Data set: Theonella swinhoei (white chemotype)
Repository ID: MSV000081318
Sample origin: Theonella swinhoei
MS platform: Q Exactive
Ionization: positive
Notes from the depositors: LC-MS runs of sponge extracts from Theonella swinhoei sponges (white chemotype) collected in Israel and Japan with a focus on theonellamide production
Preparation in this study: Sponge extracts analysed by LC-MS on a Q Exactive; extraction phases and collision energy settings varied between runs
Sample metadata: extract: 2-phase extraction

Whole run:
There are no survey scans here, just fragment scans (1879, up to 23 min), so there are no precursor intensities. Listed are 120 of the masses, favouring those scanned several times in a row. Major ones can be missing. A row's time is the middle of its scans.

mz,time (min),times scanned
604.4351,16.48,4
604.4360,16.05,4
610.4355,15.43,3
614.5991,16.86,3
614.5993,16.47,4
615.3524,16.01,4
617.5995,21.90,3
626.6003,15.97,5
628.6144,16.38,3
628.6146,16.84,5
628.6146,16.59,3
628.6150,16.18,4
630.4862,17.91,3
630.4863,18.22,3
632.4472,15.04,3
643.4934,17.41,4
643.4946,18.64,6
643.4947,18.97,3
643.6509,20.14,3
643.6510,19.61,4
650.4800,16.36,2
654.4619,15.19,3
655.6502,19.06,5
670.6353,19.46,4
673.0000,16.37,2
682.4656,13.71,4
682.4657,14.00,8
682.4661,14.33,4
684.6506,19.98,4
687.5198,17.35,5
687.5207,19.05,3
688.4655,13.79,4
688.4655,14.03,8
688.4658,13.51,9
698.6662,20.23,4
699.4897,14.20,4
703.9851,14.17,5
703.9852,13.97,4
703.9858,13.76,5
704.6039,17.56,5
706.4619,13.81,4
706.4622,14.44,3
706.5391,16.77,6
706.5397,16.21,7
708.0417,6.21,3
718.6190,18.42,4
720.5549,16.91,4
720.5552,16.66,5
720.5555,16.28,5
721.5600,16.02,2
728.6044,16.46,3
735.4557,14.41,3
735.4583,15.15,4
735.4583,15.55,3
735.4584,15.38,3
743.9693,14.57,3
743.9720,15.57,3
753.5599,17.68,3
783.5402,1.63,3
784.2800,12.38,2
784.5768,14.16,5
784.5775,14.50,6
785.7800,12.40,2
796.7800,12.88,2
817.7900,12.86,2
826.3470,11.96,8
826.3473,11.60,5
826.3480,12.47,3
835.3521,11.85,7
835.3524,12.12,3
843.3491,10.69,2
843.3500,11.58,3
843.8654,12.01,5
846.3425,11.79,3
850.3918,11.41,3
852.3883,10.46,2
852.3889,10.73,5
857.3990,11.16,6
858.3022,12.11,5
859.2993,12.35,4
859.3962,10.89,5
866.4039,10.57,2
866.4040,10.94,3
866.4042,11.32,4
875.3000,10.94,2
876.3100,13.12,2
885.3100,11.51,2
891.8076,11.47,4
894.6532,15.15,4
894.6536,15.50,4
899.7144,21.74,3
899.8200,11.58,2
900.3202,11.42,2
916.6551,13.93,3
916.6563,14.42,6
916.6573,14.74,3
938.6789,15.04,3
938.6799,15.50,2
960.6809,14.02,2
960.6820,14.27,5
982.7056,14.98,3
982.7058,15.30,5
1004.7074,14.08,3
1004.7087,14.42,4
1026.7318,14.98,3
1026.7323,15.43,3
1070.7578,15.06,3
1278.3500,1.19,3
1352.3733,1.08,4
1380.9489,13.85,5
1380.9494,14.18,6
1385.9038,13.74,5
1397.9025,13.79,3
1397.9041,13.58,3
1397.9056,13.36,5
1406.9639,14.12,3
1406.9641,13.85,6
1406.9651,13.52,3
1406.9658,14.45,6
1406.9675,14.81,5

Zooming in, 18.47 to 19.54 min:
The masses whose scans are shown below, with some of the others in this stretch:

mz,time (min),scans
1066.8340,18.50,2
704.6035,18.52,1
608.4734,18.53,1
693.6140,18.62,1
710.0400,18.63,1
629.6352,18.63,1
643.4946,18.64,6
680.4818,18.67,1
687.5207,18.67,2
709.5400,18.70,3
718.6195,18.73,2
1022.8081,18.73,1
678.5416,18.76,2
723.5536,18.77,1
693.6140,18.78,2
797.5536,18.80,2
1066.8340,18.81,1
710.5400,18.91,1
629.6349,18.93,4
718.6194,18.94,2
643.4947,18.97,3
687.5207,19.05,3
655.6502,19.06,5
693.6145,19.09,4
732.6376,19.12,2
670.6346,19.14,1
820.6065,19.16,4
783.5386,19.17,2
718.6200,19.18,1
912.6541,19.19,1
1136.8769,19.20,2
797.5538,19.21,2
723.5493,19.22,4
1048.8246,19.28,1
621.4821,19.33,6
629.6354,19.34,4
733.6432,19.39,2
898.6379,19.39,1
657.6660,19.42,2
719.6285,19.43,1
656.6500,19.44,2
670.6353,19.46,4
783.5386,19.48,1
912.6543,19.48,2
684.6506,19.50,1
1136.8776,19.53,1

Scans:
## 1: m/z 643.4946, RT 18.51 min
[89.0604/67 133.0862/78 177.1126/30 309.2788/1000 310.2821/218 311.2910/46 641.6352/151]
Small ions: 133.0862 C6H13O3+, 89.0604 C4H9O2+.

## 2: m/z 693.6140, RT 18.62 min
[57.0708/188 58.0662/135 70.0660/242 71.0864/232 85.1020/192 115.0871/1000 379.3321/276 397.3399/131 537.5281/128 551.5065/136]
Tentatively CCCCCCCCC=CCCCCCCCCCCCC(=O)OC(CCCCCCC)CCCCCCC(=O)NC(CCCN)C(=O)O or a related isomer (C42H80N2O5, [M+H]+). Class: Carboxylic acids and derivatives.
Fragment ions: 551.5065 C35H67O4+ loss of C7H14N2O; 537.5281 C35H69O3+ loss of C7H12N2O2; 379.3321 C23H43N2O2+; 115.0871 C5H11N2O+; 85.1020 C6H13+; 71.0864 C5H11+; 70.0660 C4H8N+; 58.0662 C3H8N+; 57.0708 C4H9+

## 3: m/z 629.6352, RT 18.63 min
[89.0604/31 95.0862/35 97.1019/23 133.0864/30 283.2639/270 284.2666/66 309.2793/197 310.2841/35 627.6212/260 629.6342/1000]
Small ions: 133.0864 C6H13O3+, 97.1019 C7H13+, 95.0862 C7H11+, 89.0604 C4H9O2+.

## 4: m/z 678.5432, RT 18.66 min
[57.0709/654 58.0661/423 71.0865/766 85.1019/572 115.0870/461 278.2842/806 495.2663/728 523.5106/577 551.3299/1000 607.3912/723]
Small ions: 115.0870 C5H11N2O+, 85.1019 C6H13+, 71.0865 C5H11+.

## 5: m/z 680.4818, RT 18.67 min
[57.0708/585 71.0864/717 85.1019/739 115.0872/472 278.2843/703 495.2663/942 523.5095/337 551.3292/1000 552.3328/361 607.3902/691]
Small ions: 115.0872 C5H11N2O+, 85.1019 C6H13+, 71.0864 C5H11+, 57.0708 C4H9+.

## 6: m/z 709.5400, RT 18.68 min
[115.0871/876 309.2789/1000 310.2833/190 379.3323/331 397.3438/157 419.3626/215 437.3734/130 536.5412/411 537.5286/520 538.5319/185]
Small ions: 115.0871 C5H11N2O+.

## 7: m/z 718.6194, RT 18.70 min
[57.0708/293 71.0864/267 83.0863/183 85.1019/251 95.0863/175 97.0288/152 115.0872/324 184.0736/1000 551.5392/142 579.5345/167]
Small ions: 115.0872 C5H11N2O+, 97.0288 C5H5O2+, 95.0863 C7H11+, 85.1019 C6H13+, 83.0863 C6H11+, 71.0864 C5H11+, 57.0708 C4H9+.

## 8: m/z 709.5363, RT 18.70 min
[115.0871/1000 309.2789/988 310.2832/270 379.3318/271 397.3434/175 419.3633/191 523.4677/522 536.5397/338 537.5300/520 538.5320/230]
Small ions: 115.0871 C5H11N2O+.

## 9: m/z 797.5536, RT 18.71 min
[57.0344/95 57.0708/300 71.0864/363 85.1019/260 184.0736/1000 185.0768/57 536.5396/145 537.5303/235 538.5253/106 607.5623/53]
Small ions: 85.1019 C6H13+, 71.0864 C5H11+, 57.0708 C4H9+, 57.0344 C3H5O+.

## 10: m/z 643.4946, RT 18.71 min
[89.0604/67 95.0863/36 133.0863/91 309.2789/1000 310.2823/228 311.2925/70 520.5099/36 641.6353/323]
Small ions: 133.0863 C6H13O3+, 89.0604 C4H9O2+.

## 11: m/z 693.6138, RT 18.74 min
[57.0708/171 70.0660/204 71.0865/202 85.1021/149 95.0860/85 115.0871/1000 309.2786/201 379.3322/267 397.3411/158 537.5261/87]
Tentatively CCCCCCCCC=CCCCCCCCCCCCC(=O)OC(CCCCCCC)CCCCCCC(=O)NC(CCCN)C(=O)O or a related isomer (C42H80N2O5, [M+H]+). Class: Carboxylic acids and derivatives.
Fragment ions: 537.5261 C35H69O3+ loss of C7H12N2O2; 379.3322 C23H43N2O2+; 115.0871 C5H11N2O+; 95.0860 C7H11+; 85.1021 C6H13+; 71.0865 C5H11+; 70.0660 C4H8N+; 57.0708 C4H9+

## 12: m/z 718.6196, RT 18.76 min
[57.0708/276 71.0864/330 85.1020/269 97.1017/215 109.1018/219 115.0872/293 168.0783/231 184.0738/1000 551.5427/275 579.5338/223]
Small ions: 115.0872 C5H11N2O+, 109.1018 C8H13+, 97.1017 C7H13+, 85.1020 C6H13+, 71.0864 C5H11+, 57.0708 C4H9+.

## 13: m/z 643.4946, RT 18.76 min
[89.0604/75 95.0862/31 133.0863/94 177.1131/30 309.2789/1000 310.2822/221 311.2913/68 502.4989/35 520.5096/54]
Small ions: 133.0863 C6H13O3+, 89.0604 C4H9O2+.

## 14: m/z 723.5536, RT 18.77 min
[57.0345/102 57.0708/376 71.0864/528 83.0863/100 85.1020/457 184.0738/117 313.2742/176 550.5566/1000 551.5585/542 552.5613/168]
Small ions: 85.1020 C6H13+, 83.0863 C6H11+, 71.0864 C5H11+. Tentative formulas, best first: C41H75N2O8+, score 0.08.

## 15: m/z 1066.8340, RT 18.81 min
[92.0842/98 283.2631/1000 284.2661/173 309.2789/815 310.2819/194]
C58H116NO15+; most likely C58H112O15 as [M+NH4]+. No structure assigned.
Fragment ions: 309.2789 C20H37O2+; 283.2631 C18H35O2+
Candidates for C58H112O15 [M+NH4]+, with the chance of each: CCCCCCCCC=CCCCCCCCC(=O)OCCOCCOCCOCCOCCOCCOCCOCCOCCOCCOCCOCCOC(=O)CCCCCCCCCCCCCCC (in silico) 18%; other 82%

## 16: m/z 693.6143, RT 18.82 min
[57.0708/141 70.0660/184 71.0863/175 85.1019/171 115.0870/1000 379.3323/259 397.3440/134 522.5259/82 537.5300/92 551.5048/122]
Tentatively CCCCCCCCC=CCCCCCCCCCCCC(=O)OC(CCCCCCC)CCCCCCC(=O)NC(CCCN)C(=O)O or a related isomer (C42H80N2O5, [M+H]+). Class: Carboxylic acids and derivatives.
Fragment ions: 551.5048 C35H67O4+ loss of C7H14N2O; 522.5259 C34H68NO2+ loss of C8H13NO3; 397.3440 C23H45N2O3+; 379.3323 C23H43N2O2+; 115.0870 C5H11N2O+; 85.1019 C6H13+; 71.0863 C5H11+; 70.0660 C4H8N+; 57.0708 C4H9+

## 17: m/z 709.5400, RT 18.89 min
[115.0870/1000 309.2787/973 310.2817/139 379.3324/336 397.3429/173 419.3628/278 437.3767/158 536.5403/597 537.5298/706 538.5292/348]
Small ions: 115.0870 C5H11N2O+.

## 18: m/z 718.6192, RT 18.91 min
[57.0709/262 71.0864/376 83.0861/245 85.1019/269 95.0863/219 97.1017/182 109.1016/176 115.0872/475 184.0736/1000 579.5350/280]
Small ions: 115.0872 C5H11N2O+, 109.1016 C8H13+, 97.1017 C7H13+, 95.0863 C7H11+, 85.1019 C6H13+, 83.0861 C6H11+, 71.0864 C5H11+.

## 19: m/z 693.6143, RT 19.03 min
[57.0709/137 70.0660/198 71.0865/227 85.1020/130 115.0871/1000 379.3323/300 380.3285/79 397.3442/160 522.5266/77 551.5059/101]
Tentatively CCCCCCCCC=CCCCCCCCCCCCC(=O)OC(CCCCCCC)CCCCCCC(=O)NC(CCCN)C(=O)O or a related isomer (C42H80N2O5, [M+H]+). Class: Carboxylic acids and derivatives.
Fragment ions: 551.5059 C35H67O4+ loss of C7H14N2O; 522.5266 C34H68NO2+ loss of C8H13NO3; 397.3442 C23H45N2O3+; 379.3323 C23H43N2O2+; 115.0871 C5H11N2O+; 85.1020 C6H13+; 71.0865 C5H11+; 70.0660 C4H8N+; 57.0709 C4H9+

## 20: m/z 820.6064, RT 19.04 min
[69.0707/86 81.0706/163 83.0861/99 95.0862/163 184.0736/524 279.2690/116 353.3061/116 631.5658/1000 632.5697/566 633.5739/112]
Ion formula C44H87NO10P+; adduct and structure open. Class: Glycerophospholipids.
Fragment ions: 631.5658 C41H75O4+; 353.3061 C22H41O3+; 279.2690 C19H35O+; 184.0736 C5H15NO4P+; 95.0862 C7H11+; 83.0861 C6H11+; 81.0706 C6H9+; 69.0707 C5H9+

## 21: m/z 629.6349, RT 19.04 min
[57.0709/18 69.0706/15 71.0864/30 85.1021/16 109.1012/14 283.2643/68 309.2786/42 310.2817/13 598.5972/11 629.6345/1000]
Precursor loses CH5N to 598.5972. Small ions: 109.1012 C8H13+, 85.1021 C6H13+, 71.0864 C5H11+, 69.0706 C5H9+.

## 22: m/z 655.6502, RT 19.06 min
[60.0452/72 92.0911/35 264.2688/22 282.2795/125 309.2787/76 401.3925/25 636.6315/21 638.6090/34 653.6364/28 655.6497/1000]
Small ions: 60.0452 C2H6NO+.

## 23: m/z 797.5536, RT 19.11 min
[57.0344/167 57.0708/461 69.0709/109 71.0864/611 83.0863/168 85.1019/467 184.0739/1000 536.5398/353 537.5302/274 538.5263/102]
Small ions: 85.1019 C6H13+, 83.0863 C6H11+, 71.0864 C5H11+, 57.0708 C4H9+, 57.0344 C3H5O+.

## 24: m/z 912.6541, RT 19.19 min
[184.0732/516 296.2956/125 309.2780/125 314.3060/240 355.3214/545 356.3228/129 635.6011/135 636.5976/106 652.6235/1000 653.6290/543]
Ion formula probably C47H95NO13P+.
Fragment ions: 652.6235 C41H82NO4+; 636.5976 C40H78NO4+; 635.6011 C41H79O4+; 355.3214 C22H43O3+; 314.3060 C19H40NO2+; 296.2956 C19H38NO+; 184.0732 C5H15NO4P+

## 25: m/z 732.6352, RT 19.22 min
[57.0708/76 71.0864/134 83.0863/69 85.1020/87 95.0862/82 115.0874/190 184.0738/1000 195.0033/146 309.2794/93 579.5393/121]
Small ions: 115.0874 C5H11N2O+, 95.0862 C7H11+, 85.1020 C6H13+, 83.0863 C6H11+, 71.0864 C5H11+, 57.0708 C4H9+.

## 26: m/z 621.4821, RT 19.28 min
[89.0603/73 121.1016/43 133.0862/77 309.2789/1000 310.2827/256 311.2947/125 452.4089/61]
Small ions: 133.0862 C6H13O3+, 89.0603 C4H9O2+.

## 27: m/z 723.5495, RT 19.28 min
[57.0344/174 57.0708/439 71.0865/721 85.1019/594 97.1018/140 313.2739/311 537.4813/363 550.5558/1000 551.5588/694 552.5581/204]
Small ions: 97.1018 C7H13+, 85.1019 C6H13+, 71.0865 C5H11+, 57.0708 C4H9+, 57.0344 C3H5O+.

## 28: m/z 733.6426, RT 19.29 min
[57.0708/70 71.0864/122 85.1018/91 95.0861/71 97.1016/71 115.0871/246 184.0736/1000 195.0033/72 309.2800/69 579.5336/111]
Small ions: 115.0871 C5H11N2O+, 97.1016 C7H13+, 95.0861 C7H11+, 85.1018 C6H13+, 71.0864 C5H11+.

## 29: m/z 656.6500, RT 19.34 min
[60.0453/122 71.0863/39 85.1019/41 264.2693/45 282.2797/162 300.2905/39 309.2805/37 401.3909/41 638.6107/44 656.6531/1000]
Small ions: 85.1019 C6H13+, 71.0863 C5H11+, 60.0453 C2H6NO+.

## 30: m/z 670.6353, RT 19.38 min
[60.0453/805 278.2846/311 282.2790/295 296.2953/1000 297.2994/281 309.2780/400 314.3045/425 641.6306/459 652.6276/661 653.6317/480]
Likely the lipid Cer 41:0;O4 (C41H83NO5, [M+H]+).
Fragment ions: 652.6276 C41H82NO4+ loss of H2O; 296.2953 C19H38NO+; 282.2790 C18H36NO+; 278.2846 C19H36N+; 60.0453 C2H6NO+

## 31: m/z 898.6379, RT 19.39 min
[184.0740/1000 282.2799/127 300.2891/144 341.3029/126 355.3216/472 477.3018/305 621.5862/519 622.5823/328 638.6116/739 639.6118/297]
Ion formula probably C46H93NO13P+.
Fragment ions: 639.6118 C44H79O2+; 638.6116 C40H80NO4+; 477.3018 C31H41O4+; 355.3216 C22H43O3+; 282.2799 C18H36NO+; 184.0740 C5H15NO4P+

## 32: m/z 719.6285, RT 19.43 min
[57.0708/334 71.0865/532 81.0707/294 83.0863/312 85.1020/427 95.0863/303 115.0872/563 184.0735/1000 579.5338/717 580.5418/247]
Small ions: 115.0872 C5H11N2O+, 95.0863 C7H11+, 85.1020 C6H13+, 83.0863 C6H11+, 81.0707 C6H9+, 71.0865 C5H11+.

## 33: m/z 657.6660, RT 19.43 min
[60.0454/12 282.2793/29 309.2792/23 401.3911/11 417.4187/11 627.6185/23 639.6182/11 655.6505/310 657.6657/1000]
Tentative formulas, best first: C44H85N2O+, score 0.41.

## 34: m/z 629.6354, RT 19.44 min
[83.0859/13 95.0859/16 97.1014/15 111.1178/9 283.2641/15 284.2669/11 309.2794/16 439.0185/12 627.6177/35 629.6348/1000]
Small ions: 111.1178 C8H15+, 97.1014 C7H13+, 95.0859 C7H11+, 83.0859 C6H11+.

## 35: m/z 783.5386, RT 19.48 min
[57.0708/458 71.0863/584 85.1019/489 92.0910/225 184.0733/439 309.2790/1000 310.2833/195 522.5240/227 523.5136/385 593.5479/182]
Small ions: 85.1019 C6H13+, 71.0863 C5H11+, 57.0708 C4H9+.

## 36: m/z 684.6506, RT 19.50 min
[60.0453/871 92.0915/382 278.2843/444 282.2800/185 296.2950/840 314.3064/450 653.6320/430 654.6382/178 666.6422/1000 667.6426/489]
A weak lead: Cer 42:0;O4, C42H85NO5, [M+H]+.
Fragment ions: 666.6422 C42H84NO4+ loss of H2O; 314.3064 C19H40NO2+; 296.2950 C19H38NO+; 282.2800 C18H36NO+; 278.2843 C19H36N+; 60.0453 C2H6NO+

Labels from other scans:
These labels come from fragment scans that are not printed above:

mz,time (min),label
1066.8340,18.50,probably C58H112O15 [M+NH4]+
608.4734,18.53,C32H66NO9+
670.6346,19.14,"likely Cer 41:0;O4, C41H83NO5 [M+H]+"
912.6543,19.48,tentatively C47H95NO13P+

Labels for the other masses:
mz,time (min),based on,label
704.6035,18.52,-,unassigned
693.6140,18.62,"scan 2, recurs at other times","tentatively CCCCCCCCC=CCCCCCCCCCCCC(=O)OC(CCCCCCC)CCCCCCC(=O)NC(CCCN)C(=O)O or an isomer, C42H80N2O5 [M+H]+ (perhaps background, or a peak's tail)"
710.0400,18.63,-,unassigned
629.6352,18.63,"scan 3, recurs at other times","unassigned (perhaps background, or a peak's tail)"
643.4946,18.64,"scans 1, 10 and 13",unassigned
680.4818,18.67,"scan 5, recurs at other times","unassigned (perhaps background, or a peak's tail)"
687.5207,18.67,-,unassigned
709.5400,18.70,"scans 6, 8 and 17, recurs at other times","unassigned (perhaps background, or a peak's tail)"
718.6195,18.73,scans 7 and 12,unassigned
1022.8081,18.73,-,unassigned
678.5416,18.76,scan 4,unassigned
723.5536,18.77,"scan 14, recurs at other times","unassigned (perhaps background, or a peak's tail)"
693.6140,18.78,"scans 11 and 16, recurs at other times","tentatively CCCCCCCCC=CCCCCCCCCCCCC(=O)OC(CCCCCCC)CCCCCCC(=O)NC(CCCN)C(=O)O or an isomer, C42H80N2O5 [M+H]+ (perhaps background, or a peak's tail)"
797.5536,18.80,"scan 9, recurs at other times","unassigned (perhaps background, or a peak's tail)"
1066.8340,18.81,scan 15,probably C58H112O15 [M+NH4]+
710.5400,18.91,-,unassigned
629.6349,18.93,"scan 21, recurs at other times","unassigned (perhaps background, or a peak's tail)"
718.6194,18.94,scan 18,unassigned
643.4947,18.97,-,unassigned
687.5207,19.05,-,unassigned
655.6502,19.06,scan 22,unassigned
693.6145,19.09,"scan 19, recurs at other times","tentatively CCCCCCCCC=CCCCCCCCCCCCC(=O)OC(CCCCCCC)CCCCCCC(=O)NC(CCCN)C(=O)O or an isomer, C42H80N2O5 [M+H]+ (perhaps background, or a peak's tail)"
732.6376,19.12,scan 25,unassigned
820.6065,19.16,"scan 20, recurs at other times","C44H87NO10P+ (perhaps background, or a peak's tail)"
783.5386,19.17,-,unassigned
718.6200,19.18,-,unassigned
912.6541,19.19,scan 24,tentatively C47H95NO13P+
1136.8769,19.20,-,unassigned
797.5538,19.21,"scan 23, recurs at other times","unassigned (perhaps background, or a peak's tail)"
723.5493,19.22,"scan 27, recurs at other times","unassigned (perhaps background, or a peak's tail)"
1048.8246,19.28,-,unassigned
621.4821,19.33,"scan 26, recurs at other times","unassigned (perhaps background, or a peak's tail)"
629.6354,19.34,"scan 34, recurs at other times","unassigned (perhaps background, or a peak's tail)"
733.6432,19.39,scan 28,unassigned
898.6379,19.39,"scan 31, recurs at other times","tentatively C46H93NO13P+ (perhaps background, or a peak's tail)"
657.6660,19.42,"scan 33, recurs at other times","unassigned (perhaps background, or a peak's tail)"
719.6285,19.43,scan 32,unassigned
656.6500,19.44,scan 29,unassigned
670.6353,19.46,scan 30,"likely Cer 41:0;O4, C41H83NO5 [M+H]+"
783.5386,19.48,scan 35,unassigned
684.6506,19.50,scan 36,"tentatively Cer 42:0;O4, C42H85NO5 [M+H]+"
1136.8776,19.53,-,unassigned